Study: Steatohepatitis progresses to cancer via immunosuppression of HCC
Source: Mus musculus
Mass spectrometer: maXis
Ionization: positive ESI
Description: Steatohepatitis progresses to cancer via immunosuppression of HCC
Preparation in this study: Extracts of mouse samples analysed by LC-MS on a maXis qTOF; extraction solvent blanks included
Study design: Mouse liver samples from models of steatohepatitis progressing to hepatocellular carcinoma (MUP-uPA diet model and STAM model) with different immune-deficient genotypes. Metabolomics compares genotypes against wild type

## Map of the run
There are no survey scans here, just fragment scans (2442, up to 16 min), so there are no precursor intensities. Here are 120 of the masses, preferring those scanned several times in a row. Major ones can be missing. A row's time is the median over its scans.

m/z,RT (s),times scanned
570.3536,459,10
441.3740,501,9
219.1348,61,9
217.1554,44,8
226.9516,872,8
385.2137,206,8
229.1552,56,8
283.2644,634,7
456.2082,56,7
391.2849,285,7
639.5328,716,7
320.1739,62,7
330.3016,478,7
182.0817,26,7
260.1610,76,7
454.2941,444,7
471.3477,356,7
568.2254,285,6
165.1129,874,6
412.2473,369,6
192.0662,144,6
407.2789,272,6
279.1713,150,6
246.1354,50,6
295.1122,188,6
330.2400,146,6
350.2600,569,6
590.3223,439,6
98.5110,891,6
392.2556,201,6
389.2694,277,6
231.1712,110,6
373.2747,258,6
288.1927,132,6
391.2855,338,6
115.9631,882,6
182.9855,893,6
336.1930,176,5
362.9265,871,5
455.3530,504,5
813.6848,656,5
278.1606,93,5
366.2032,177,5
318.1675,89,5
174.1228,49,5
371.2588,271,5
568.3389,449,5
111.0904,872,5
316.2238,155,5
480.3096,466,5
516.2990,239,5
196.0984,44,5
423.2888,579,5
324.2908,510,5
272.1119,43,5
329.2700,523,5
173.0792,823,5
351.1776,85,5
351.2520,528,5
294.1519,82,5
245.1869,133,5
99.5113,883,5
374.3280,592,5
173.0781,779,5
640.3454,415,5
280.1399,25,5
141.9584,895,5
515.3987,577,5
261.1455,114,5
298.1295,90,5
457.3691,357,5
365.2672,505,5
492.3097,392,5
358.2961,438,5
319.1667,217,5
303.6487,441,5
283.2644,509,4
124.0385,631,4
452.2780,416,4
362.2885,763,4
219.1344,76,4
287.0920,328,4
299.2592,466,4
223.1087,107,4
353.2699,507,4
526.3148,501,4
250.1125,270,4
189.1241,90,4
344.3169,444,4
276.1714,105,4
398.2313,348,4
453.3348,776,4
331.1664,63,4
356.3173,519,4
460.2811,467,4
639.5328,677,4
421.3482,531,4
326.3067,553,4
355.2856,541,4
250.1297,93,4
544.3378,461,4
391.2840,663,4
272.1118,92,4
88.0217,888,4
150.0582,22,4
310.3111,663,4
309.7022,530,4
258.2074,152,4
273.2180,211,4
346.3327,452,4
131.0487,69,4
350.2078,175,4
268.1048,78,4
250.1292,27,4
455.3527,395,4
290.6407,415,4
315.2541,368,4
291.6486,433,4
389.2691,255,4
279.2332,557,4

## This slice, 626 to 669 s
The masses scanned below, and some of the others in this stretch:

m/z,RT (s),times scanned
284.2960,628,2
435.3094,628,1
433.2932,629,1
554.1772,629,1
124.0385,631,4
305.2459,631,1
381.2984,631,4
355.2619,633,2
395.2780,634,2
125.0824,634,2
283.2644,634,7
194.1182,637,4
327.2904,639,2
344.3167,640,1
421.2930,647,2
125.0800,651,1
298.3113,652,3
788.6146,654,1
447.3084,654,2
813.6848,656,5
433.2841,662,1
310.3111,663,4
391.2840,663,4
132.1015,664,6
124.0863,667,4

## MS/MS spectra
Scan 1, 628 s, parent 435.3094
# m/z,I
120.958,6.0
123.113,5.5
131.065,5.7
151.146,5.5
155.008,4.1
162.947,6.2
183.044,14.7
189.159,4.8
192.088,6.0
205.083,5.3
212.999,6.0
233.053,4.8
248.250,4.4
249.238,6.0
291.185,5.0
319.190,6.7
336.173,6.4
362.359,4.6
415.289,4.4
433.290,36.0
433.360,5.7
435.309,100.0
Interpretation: Best ion formula, uncertain: C24H44NaO5+.

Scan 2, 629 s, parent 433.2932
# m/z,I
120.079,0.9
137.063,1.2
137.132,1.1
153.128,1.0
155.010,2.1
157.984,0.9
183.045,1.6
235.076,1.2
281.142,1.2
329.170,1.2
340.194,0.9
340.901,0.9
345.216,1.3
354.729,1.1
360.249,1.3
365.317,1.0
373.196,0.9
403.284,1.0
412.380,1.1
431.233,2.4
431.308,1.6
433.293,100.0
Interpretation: Low-mass fragments fit 153.128 C10H17O+, 137.132 C10H17+.

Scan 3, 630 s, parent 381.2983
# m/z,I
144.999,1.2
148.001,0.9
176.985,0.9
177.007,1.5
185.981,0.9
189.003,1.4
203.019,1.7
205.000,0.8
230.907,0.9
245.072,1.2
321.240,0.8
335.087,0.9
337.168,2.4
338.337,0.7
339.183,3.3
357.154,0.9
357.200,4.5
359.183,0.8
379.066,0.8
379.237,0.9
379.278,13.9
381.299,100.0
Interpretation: Best ion formula, uncertain: C21H42NaO4+. This scan alone may not settle the call.

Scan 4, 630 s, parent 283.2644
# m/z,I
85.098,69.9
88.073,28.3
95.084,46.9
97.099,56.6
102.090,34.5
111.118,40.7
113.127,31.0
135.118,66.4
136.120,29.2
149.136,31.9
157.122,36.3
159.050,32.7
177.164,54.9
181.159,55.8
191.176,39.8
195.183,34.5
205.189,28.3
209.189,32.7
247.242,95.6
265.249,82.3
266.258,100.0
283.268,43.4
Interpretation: Losses from the precursor: 2 H2O to 247.242. The ion is C18H35O2+. Some main peaks are unassigned, so the spectrum may be mixed.

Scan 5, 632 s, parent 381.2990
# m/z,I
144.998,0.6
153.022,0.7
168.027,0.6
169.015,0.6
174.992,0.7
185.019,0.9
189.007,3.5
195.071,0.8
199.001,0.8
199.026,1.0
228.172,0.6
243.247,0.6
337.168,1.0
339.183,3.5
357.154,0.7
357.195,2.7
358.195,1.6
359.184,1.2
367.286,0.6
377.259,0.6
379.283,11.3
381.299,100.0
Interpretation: Best ion formula, uncertain: C21H42NaO4+. This scan alone may not settle the call.

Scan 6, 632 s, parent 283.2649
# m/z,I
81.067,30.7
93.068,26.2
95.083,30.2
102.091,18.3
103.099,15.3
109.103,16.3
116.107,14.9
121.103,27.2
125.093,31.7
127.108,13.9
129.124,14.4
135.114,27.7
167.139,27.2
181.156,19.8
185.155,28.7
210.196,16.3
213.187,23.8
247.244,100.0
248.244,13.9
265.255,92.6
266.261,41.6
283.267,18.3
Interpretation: Losses from the precursor: 2 H2O to 247.244. Best ion formula, uncertain: C18H35O2+.

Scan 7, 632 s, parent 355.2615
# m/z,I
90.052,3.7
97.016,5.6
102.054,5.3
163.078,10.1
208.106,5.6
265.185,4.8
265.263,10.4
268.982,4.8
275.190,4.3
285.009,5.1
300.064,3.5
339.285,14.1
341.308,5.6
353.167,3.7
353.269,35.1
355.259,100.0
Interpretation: The ion is C22H36NaO2+. This ion alone may not settle the call.

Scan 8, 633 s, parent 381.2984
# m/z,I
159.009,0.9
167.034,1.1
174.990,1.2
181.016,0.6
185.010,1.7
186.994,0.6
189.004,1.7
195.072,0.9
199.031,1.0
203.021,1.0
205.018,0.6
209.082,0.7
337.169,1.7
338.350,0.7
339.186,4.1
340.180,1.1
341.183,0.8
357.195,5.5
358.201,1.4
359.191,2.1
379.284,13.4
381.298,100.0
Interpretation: Best ion formula, uncertain: C21H42NaO4+. This scan alone may not settle the call.

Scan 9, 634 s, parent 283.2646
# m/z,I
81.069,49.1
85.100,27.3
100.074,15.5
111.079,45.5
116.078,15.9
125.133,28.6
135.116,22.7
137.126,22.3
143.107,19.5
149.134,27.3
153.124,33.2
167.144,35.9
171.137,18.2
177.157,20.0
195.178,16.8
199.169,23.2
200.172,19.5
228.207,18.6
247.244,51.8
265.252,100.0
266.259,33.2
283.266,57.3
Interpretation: Losses from the precursor: H2O to 265.252. Low-mass fragments fit 143.107 C8H15O2+, 125.133 C9H17+.

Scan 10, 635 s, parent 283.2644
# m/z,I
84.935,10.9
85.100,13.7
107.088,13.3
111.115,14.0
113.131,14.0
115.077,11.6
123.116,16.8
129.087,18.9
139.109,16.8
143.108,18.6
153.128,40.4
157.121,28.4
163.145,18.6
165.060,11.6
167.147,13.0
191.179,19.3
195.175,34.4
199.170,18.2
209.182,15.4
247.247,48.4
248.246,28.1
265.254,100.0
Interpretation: The ion is C18H35O2+.

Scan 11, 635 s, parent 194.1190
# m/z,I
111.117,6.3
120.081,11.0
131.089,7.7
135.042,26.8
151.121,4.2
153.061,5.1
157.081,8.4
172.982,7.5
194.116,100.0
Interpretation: Best ion formula, uncertain: C11H16NO2+. This scan alone may not settle the call.

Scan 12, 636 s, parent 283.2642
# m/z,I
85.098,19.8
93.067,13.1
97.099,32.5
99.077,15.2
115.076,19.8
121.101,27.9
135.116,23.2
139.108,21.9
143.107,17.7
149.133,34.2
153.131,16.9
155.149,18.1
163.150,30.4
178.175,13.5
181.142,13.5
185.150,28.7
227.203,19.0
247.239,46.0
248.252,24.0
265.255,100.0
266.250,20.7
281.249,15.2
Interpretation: The ion is C18H35O2+.

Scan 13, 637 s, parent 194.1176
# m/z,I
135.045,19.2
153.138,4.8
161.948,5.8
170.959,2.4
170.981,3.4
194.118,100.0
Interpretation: Losses from the precursor: C3H9N to 135.045. Best ion formula, uncertain: C11H16NO2+. Confidence 0.89.

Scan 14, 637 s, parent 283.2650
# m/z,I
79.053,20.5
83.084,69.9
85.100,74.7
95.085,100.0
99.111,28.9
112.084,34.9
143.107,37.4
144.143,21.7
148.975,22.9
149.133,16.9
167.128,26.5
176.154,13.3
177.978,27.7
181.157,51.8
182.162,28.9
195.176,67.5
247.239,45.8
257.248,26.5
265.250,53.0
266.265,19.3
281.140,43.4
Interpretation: The ion is C18H35O2+. This scan alone may not settle the call.

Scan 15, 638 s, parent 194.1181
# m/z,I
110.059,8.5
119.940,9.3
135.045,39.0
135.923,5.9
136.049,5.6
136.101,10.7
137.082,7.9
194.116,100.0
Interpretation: Losses from the precursor: C3H9N to 135.045. C11H16NO2+; most likely C11H15NO2 as [M+H]+. No structure assigned. Confidence 0.74.

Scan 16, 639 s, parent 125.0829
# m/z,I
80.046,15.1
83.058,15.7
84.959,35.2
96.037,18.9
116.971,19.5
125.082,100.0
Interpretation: Best ion formula, uncertain: C5H9N4+. This scan alone may not settle the call.

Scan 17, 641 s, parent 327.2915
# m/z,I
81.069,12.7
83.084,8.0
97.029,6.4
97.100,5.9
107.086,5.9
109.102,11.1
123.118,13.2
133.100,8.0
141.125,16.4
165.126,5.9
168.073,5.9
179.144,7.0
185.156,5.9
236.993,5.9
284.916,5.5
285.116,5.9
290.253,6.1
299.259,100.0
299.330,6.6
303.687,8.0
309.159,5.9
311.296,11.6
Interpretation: Losses from the precursor: C2H4 to 299.259. Best ion formula, uncertain: C20H39O3+. This scan alone may not settle the call. Confidence 0.81.

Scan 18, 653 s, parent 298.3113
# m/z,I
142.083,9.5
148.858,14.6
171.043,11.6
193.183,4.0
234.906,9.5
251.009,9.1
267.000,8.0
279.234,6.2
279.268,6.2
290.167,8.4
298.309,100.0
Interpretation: Best ion formula, uncertain: C19H40NO+.

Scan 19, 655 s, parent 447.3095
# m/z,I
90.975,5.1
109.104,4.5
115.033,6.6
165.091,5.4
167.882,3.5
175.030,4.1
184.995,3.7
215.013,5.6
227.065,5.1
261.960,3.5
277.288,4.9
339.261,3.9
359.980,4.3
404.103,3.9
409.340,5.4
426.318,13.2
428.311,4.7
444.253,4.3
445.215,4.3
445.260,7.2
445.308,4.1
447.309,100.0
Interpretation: Best ion formula, uncertain: C27H43O5+. This scan alone may not settle the call.

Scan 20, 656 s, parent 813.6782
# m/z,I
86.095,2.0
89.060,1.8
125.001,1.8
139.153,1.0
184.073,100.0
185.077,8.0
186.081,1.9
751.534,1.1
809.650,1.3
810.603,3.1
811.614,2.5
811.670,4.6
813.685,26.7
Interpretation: A weak lead: SM 42:3;O2, C47H91N2O6P, [M+H]+. What was isolated is the M+2 isotope of that ion. Confidence 0.65.

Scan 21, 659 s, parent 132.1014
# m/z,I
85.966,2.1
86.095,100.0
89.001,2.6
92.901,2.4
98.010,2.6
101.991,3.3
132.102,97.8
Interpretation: Losses from the precursor: CH2O2 to 86.095. The ion is C6H14NO2+. This scan alone may not settle the call.

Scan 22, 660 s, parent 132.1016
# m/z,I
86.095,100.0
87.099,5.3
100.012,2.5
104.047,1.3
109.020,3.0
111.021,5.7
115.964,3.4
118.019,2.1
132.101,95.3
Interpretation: Losses from the precursor: CH2O2 to 86.095. Best ion formula, uncertain: C6H14NO2+. This scan alone may not settle the call.

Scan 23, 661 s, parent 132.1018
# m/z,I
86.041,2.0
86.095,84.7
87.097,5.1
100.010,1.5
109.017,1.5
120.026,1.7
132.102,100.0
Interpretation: Losses from the precursor: CH2O2 to 86.095. Best ion formula, uncertain: C6H14NO2+. This scan alone may not settle the call.

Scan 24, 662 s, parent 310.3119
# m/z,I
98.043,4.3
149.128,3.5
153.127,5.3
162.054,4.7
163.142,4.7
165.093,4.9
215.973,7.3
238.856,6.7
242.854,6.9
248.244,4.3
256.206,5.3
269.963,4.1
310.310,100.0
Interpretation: Best ion formula, uncertain: C20H40NO+. This scan alone may not settle the call.

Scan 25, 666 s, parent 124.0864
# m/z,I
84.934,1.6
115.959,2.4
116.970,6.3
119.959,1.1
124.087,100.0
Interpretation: The ion is C6H10N3+. This scan alone may not settle the call.

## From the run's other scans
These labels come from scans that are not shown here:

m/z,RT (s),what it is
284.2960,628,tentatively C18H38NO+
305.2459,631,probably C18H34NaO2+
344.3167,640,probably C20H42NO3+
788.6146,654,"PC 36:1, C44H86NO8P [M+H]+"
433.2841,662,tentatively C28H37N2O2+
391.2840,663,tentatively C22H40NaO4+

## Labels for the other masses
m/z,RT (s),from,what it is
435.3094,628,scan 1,tentatively C24H44NaO5+
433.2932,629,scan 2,unlabelled
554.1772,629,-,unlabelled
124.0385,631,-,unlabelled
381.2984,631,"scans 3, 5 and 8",tentatively C21H42NaO4+
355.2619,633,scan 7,probably C22H36NaO2+
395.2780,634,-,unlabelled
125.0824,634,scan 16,tentatively C5H9N4+
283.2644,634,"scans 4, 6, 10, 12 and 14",probably C18H35O2+ (the spectrum may be mixed)
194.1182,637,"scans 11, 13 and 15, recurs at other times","probably C11H15NO2 [M+H]+ (perhaps background, or a peak's tail)"
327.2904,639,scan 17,tentatively C20H39O3+
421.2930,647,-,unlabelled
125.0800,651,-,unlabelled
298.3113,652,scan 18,tentatively C19H40NO+
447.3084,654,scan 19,tentatively C27H43O5+
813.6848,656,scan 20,perhaps an isotope peak of C47H92N2O6P+
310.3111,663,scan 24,tentatively C20H40NO+
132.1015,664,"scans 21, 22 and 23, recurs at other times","probably C6H14NO2+ (perhaps background, or a peak's tail)"
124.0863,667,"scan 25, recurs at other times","probably C6H10N3+ (perhaps background, or a peak's tail)"